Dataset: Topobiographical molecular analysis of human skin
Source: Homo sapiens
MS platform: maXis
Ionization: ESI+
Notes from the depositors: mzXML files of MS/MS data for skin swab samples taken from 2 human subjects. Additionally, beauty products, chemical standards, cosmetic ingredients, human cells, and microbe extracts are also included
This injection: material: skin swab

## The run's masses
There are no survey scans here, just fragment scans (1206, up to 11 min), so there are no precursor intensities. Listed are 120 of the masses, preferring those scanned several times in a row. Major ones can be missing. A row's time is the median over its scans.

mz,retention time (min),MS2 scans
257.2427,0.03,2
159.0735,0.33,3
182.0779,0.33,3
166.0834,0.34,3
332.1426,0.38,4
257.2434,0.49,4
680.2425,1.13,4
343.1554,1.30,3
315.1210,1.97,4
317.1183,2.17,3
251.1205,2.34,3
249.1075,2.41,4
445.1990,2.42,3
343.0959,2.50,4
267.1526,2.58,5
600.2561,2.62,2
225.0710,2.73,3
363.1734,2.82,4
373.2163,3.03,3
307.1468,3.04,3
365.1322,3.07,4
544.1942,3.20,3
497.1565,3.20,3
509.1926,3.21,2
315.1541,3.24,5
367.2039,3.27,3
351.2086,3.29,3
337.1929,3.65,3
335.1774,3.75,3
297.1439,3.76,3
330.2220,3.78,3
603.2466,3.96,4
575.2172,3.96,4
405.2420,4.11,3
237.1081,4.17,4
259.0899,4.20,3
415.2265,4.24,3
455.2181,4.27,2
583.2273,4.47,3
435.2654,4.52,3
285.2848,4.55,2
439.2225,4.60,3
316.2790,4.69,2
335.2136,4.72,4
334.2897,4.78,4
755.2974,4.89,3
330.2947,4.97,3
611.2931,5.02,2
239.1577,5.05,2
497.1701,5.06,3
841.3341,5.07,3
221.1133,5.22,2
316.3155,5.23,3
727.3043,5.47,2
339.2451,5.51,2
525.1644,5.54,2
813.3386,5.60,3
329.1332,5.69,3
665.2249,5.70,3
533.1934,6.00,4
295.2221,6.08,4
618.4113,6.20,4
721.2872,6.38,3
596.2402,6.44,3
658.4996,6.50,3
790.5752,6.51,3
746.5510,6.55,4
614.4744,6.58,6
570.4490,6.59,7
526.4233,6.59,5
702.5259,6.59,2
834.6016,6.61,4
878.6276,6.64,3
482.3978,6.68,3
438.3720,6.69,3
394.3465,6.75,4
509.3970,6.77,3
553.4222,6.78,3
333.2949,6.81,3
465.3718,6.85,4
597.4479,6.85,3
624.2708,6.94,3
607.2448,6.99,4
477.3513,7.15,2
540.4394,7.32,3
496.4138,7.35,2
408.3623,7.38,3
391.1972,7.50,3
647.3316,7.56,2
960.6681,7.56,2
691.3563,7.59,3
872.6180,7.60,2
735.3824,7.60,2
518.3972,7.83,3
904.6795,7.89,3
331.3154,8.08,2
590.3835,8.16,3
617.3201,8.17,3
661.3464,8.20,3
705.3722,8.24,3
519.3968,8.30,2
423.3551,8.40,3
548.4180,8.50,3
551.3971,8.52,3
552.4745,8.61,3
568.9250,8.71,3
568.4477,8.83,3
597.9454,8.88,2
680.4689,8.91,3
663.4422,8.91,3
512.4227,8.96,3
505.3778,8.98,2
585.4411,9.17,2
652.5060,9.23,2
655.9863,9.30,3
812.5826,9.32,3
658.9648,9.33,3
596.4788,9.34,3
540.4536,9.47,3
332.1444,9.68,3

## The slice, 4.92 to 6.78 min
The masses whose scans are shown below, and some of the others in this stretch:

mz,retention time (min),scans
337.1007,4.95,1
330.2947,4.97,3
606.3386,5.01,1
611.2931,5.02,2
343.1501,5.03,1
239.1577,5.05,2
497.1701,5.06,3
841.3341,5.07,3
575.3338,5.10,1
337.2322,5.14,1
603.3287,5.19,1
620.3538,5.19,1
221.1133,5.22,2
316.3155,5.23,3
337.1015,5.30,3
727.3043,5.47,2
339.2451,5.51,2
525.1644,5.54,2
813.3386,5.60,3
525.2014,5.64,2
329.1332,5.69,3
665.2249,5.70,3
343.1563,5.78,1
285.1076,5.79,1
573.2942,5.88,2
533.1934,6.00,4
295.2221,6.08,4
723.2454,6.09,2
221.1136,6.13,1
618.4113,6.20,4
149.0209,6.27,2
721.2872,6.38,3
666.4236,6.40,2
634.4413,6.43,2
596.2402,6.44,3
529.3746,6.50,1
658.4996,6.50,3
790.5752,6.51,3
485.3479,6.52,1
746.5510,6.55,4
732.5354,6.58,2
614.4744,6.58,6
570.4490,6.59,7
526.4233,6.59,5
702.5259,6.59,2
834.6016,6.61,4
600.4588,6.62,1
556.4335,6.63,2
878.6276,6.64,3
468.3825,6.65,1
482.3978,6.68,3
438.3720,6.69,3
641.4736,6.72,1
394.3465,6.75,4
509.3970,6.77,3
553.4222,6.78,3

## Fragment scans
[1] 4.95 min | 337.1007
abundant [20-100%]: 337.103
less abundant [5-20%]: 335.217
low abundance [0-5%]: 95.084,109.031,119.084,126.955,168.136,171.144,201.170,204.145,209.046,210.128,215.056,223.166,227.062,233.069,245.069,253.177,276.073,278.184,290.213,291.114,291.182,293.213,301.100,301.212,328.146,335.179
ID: Best ion formula, uncertain: C18H18NaO5+. Another ion of the same compound would help confirm this.

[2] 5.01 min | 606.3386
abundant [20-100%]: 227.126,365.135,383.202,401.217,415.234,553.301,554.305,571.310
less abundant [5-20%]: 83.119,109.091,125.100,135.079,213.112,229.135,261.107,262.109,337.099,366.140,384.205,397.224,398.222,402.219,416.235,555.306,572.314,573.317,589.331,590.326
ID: Best ion formula, uncertain: C29H52NO12+.
Annotated peaks: m/z 135.079 C9H11O+; m/z 213.112 C11H17O4+; m/z 227.126 C12H19O4+; m/z 262.109 C14H16NO4+; m/z 383.202 C20H31O7+; m/z 397.224 C21H33O7+; m/z 401.217 C20H33O8+; m/z 415.234 C21H35O8+; m/z 553.301 C29H45O10+ (loss of 2 H2O + NH3); m/z 571.310 C29H47O11+ (loss of H2O + NH3)

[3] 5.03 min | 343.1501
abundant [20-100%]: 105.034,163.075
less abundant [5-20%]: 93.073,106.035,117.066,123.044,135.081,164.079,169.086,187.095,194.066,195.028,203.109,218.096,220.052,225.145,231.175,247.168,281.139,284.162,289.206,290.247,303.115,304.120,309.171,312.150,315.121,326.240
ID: [M+H]+ of C20H22O5; best candidate, uncertain: Di(propylene glycol) dibenzoate, CC(COCC(C)OC(=O)c1ccccc1)OC(=O)c1ccccc1. This scan alone may not settle the call.
Chance of each structure for C20H22O5 [M+H]+: Di(propylene glycol) dibenzoate, CC(COCC(C)OC(=O)c1ccccc1)OC(=O)c1ccccc1: 0.53; 2-(2-benzoyloxypropoxy)propyl benzoate, CC(COC(=O)c1ccccc1)OCC(C)OC(=O)c1ccccc1: 0.06; 3-(3-benzoyloxypropoxy)propyl benzoate, O=C(OCCCOCCCOC(=O)c1ccccc1)c1ccccc1: 0.05; none of these: 0.36
Annotated peaks: m/z 105.034 C7H5O+; m/z 123.044 C7H7O2+; m/z 135.081 C9H11O+; m/z 163.075 C10H11O2+; m/z 169.086 C9H13O3+; m/z 187.095 C9H15O4+; m/z 195.028 C9H7O5+; m/z 315.121 C18H19O5+ (loss of C2H4)

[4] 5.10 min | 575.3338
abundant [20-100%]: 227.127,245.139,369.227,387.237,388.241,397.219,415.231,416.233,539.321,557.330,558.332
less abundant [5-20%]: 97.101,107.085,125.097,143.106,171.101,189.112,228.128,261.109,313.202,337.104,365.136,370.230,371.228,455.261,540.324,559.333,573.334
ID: Best ion formula, uncertain: C29H51O11+.
Annotated peaks: m/z 97.101 C7H13+; m/z 107.085 C8H11+; m/z 125.097 C8H13O+; m/z 143.106 C8H15O2+; m/z 171.101 C9H15O3+; m/z 189.112 C9H17O4+; m/z 227.127 C12H19O4+; m/z 245.139 C12H21O5+; m/z 261.109 C15H17O4+; m/z 313.202 C17H29O5+; m/z 369.227 C20H33O6+; m/z 387.237 C20H35O7+; m/z 397.219 C21H33O7+; m/z 415.231 C21H35O8+; m/z 455.261 C24H39O8+; m/z 539.321 C29H47O9+ (loss of 2 H2O); m/z 557.330 C29H49O10+ (loss of H2O)

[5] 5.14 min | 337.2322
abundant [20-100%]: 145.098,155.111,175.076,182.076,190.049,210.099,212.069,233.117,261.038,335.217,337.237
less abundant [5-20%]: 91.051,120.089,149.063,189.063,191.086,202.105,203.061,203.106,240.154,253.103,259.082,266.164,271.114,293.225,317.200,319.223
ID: Best ion formula, uncertain: C18H34NaO4+. Another ion of the same compound would help confirm this.

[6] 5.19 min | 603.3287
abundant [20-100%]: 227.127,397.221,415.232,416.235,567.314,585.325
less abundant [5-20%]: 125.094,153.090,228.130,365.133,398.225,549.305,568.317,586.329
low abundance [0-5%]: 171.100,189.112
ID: Best ion formula, uncertain: C30H51O12+.
Annotated peaks: m/z 125.094 C8H13O+; m/z 153.090 C9H13O2+; m/z 171.100 C9H15O3+; m/z 189.112 C9H17O4+; m/z 227.127 C12H19O4+; m/z 397.221 C21H33O7+; m/z 415.232 C21H35O8+; m/z 549.305 C30H45O9+ (loss of 3 H2O); m/z 567.314 C30H47O10+ (loss of 2 H2O); m/z 585.325 C30H49O11+ (loss of H2O)

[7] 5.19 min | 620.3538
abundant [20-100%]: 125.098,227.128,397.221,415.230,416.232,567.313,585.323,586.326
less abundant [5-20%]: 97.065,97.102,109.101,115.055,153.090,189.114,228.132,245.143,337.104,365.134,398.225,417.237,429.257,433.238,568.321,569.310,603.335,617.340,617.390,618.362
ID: Best ion formula, uncertain: C30H54NO12+.
Annotated peaks: m/z 97.065 C6H9O+; m/z 97.102 C7H13+; m/z 109.101 C8H13+; m/z 115.055 C9H7+; m/z 153.090 C9H13O2+; m/z 227.128 C12H19O4+; m/z 337.104 C20H17O5+; m/z 397.221 C21H33O7+; m/z 415.230 C21H35O8+; m/z 433.238 C21H37O9+; m/z 567.313 C30H47O10+ (loss of 2 H2O + NH3); m/z 585.323 C30H49O11+ (loss of H2O + NH3); m/z 603.335 C30H51O12+ (loss of NH3)

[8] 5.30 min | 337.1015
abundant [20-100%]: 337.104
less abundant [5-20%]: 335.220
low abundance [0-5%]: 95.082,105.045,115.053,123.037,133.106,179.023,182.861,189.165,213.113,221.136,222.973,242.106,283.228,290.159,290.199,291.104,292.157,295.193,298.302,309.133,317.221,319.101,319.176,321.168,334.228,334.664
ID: Best ion formula, uncertain: C18H18NaO5+. Another ion of the same compound would help confirm this.

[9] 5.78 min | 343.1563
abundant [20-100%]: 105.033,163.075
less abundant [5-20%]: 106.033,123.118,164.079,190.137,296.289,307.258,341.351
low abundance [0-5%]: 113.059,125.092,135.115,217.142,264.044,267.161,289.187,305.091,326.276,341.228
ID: [M+H]+ of C20H22O5; best candidate, uncertain: Di(propylene glycol) dibenzoate, CC(COCC(C)OC(=O)c1ccccc1)OC(=O)c1ccccc1. Likely class: Benzene and substituted derivatives.
Chance of each structure for C20H22O5 [M+H]+: Di(propylene glycol) dibenzoate, CC(COCC(C)OC(=O)c1ccccc1)OC(=O)c1ccccc1: 0.52; 3-(3-benzoyloxypropoxy)propyl benzoate, O=C(OCCCOCCCOC(=O)c1ccccc1)c1ccccc1: 0.08; 2-(2-benzoyloxypropoxy)propyl benzoate, CC(COC(=O)c1ccccc1)OCC(C)OC(=O)c1ccccc1: 0.08; none of these: 0.32
Annotated peaks: m/z 105.033 C7H5O+; m/z 113.059 C6H9O2+; m/z 135.115 C10H15+; m/z 163.075 C10H11O2+

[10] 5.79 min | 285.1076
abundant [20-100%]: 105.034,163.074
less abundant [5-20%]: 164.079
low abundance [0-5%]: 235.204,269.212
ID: [M+H]+ of C17H16O4; best candidate, uncertain: CC(COC(=O)c1ccccc1)OC(=O)c1ccccc1.
Chance of each structure for C17H16O4 [M+H]+: CC(COC(=O)c1ccccc1)OC(=O)c1ccccc1: 0.66; 3-benzoyloxypropyl benzoate, O=C(OCCCOC(=O)c1ccccc1)c1ccccc1: 0.14; none of these: 0.20
Annotated peaks: m/z 105.034 C7H5O+; m/z 163.074 C10H11O2+

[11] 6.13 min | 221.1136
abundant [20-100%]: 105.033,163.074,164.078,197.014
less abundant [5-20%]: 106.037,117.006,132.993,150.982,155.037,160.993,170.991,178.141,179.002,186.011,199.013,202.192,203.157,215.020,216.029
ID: Likely formula C13H16O3 ([M+H]+, ion C13H17O3+).
Annotated peaks: m/z 105.033 C7H5O+; m/z 163.074 C10H11O2+ (loss of C3H6O)

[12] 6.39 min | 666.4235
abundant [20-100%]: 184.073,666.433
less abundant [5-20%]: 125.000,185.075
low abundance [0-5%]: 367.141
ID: Likely the lipid PC 25:1;O2 (C33H64NO10P, [M+H]+).
Annotated peaks: m/z 125.000 C2H6O4P+; m/z 666.433 C33H65NO10P+ precursor

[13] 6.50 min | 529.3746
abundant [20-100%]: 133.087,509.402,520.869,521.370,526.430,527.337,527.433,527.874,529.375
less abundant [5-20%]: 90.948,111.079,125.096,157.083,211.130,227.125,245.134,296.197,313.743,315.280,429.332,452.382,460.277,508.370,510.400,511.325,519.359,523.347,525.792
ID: Best ion formula, uncertain: C29H53O8+. Another ion of the same compound would help confirm this. Some main peaks are unassigned, so the spectrum may be mixed.

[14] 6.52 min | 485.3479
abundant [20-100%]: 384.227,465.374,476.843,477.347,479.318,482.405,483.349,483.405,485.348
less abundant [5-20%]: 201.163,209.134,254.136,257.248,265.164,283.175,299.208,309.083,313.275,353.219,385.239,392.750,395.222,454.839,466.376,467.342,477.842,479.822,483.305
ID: Best ion formula, uncertain: C27H49O7+. Another ion of the same compound would help confirm this. Some main peaks are unassigned, so the spectrum may be mixed.

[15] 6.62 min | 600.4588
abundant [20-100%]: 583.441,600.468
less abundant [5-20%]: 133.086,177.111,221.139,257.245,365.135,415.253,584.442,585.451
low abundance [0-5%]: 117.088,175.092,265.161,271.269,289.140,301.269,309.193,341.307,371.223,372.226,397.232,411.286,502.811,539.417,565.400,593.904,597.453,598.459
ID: Tentatively Polidocanol, CCCCCCCCCCCCOCCOCCOCCOCCOCCOCCOCCOCCOCCO or a related isomer (C30H62O10, [M+NH4]+).
Annotated peaks: m/z 133.086 C6H13O3+; m/z 177.111 C8H17O4+; m/z 257.245 C16H33O2+; m/z 265.161 C12H25O6+; m/z 301.269 C18H37O3+; m/z 371.223 C16H35O9+; m/z 415.253 C18H39O10+; m/z 539.417 C28H59O9+ (loss of C2H7NO); m/z 583.441 C30H63O10+ (loss of NH3); m/z 600.468 C30H66NO10+ precursor

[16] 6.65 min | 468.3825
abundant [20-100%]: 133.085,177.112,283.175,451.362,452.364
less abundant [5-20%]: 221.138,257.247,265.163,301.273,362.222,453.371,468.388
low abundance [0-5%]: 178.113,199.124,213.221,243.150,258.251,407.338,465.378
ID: Tentatively Hexaethylene glycol monododecyl ether, CCCCCCCCCCCCOCCOCCOCCOCCOCCOCCO or a related isomer (C24H50O7, [M+NH4]+). Likely class: Organooxygen compounds.
Chance of each structure for C24H50O7 [M+NH4]+: Hexaethylene glycol monododecyl ether, CCCCCCCCCCCCOCCOCCOCCOCCOCCOCCO: 0.37; none of these: 0.63
Annotated peaks: m/z 213.221 C14H29O+; m/z 257.247 C16H33O2+; m/z 283.175 C12H27O7+; m/z 407.338 C22H47O6+ (loss of C2H7NO); m/z 451.362 C24H51O7+ (loss of NH3); m/z 468.388 C24H54NO7+ precursor

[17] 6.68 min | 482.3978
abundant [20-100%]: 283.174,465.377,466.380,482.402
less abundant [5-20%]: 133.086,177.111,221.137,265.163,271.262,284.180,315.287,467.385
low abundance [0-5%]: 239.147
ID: Likely formula C25H52O7 ([M+NH4]+, ion C25H56NO7+). Likely class: Organooxygen compounds.
Chance of each structure for C25H52O7 [M+NH4]+: CCCCCCCCCCCCCOCCOCCOCCOCCOCCOCCO: 0.33; CC(C)CCCCCCCCCCOCCOCCOCCOCCOCCOCCO: 0.15; none of these: 0.52
Annotated peaks: m/z 239.147 C10H23O6+; m/z 265.163 C12H25O6+; m/z 283.174 C12H27O7+; m/z 465.377 C25H53O7+ (loss of NH3); m/z 482.402 C25H56NO7+ precursor

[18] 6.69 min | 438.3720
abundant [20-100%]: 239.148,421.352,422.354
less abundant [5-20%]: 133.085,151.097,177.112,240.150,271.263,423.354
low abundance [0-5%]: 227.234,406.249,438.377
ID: Best ion formula, uncertain: C23H52NO6+.
Chance of each structure for C23H48O6 [M+NH4]+: 2-[2-[2-[2-(2-tridecoxyethoxy)ethoxy]ethoxy]ethoxy]ethanol, CCCCCCCCCCCCCOCCOCCOCCOCCOCCO: 0.23; none of these: 0.77
Annotated peaks: m/z 151.097 C6H15O4+; m/z 227.234 C15H31O+; m/z 239.148 C10H23O6+; m/z 421.352 C23H49O6+ (loss of NH3); m/z 438.377 C23H52NO6+ precursor

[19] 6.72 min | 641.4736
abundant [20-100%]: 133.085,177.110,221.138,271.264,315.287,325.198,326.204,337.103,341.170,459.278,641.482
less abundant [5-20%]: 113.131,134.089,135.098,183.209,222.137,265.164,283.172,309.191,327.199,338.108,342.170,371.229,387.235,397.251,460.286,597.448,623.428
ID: Likely formula C33H68O11 ([M+H]+, ion C33H69O11+).
Chance of each structure for C33H68O11 [M+H]+: C13-Alcohol-10-ethoxylate, CCCCCCCCCCCCCOCCOCCOCCOCCOCCOCCOCCOCCOCCOCCO: 0.23; CC(C)CCCCCCCCCCOCCOCCOCCOCCOCCOCCOCCOCCOCCOCCO: 0.07; none of these: 0.70
Annotated peaks: m/z 113.131 C8H17+; m/z 133.085 C6H13O3+; m/z 177.110 C8H17O4+; m/z 183.209 C13H27+; m/z 221.138 C10H21O5+; m/z 265.164 C12H25O6+; m/z 271.264 C17H35O2+; m/z 283.172 C12H27O7+; m/z 309.191 C14H29O7+; m/z 315.287 C19H39O3+; m/z 325.198 C18H29O5+; m/z 327.199 C14H31O8+; m/z 371.229 C16H35O9+; m/z 459.278 C20H43O11+; m/z 597.448 C31H65O10+ (loss of C2H4O); m/z 641.482 C33H69O11+ precursor

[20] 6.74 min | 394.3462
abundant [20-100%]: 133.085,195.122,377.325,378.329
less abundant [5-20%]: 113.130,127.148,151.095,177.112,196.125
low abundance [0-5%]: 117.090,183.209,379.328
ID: Best ion formula, uncertain: C21H48NO5+.
Chance of each structure for C21H44O5 [M+NH4]+: 2-[2-[2-(2-tridecoxyethoxy)ethoxy]ethoxy]ethanol, CCCCCCCCCCCCCOCCOCCOCCOCCO: 0.11; none of these: 0.89
Annotated peaks: m/z 113.130 C8H17+; m/z 117.090 C6H13O2+; m/z 127.148 C9H19+; m/z 151.095 C6H15O4+; m/z 183.209 C13H27+; m/z 195.122 C8H19O5+; m/z 377.325 C21H45O5+ (loss of NH3)

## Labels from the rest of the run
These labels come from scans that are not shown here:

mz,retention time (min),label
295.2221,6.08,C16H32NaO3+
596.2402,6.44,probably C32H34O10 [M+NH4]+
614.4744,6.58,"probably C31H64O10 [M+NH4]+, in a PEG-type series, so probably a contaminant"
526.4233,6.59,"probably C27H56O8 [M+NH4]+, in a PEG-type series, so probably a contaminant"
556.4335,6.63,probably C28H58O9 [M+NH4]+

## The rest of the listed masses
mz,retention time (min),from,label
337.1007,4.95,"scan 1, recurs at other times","tentatively C18H18NaO5+ (perhaps background, or a peak's tail)"
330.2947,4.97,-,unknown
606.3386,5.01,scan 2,tentatively C29H52NO12+
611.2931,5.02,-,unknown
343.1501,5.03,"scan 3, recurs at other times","tentatively Di(propylene glycol) dibenzoate, C20H22O5 [M+H]+, usually a lab contaminant (perhaps background, or a peak's tail)"
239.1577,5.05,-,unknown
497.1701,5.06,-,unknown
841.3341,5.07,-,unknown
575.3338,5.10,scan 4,tentatively C29H51O11+
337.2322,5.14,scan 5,tentatively C18H34NaO4+
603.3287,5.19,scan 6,tentatively C30H51O12+
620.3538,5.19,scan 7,tentatively C30H54NO12+
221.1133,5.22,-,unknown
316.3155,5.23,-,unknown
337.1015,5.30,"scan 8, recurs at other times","tentatively C18H18NaO5+ (perhaps background, or a peak's tail)"
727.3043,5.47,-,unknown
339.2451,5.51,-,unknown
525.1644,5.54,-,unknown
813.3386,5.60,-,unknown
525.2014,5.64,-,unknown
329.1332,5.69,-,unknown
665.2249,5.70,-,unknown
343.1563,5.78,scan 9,"tentatively Di(propylene glycol) dibenzoate, C20H22O5 [M+H]+, usually a lab contaminant"
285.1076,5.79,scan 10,"tentatively CC(COC(=O)c1ccccc1)OC(=O)c1ccccc1, C17H16O4 [M+H]+, usually a lab contaminant"
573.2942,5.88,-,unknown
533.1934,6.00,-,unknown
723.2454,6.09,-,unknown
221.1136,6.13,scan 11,probably C13H16O3 [M+H]+
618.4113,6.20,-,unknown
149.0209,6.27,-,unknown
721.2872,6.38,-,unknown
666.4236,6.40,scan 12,"likely PC 25:1;O2, C33H64NO10P [M+H]+"
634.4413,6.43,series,"probably an ethoxylated polymer, in a series with steps of C2H4O"
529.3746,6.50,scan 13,tentatively C29H53O8+ (the spectrum may be mixed)
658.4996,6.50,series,"probably an ethoxylated polymer, in a series with steps of C2H4O"
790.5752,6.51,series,"probably an ethoxylated polymer, in a series with steps of C2H4O"
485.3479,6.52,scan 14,tentatively C27H49O7+ (the spectrum may be mixed)
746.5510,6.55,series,"probably an ethoxylated polymer, in a series with steps of C2H4O"
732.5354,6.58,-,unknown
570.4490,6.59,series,"probably an ethoxylated polymer, in a series with steps of C2H4O"
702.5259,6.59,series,"probably an ethoxylated polymer, in a series with steps of C2H4O"
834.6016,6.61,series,"probably an ethoxylated polymer, in a series with steps of C2H4O"
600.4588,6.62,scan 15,"tentatively Polidocanol or an isomer, C30H62O10 [M+NH4]+, usually a lab contaminant"
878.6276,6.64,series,"probably an ethoxylated polymer, in a series with steps of C2H4O"
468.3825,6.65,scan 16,"tentatively Hexaethylene glycol monododecyl ether or an isomer, C24H50O7 [M+NH4]+, usually a lab contaminant"
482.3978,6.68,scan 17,"probably C25H52O7 [M+NH4]+, in a PEG-type series, so probably a contaminant"
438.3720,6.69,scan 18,"tentatively C23H52NO6+, in a PEG-type series, so probably a contaminant"
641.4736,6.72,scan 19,"probably C33H68O11 [M+H]+, in a PEG-type series, so probably a contaminant"
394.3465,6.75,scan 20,"tentatively C21H48NO5+, in a PEG-type series, so probably a contaminant"
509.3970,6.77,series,"probably an ethoxylated polymer, in a series with steps of C2H4O"
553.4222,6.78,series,"probably an ethoxylated polymer, in a series with steps of C2H4O"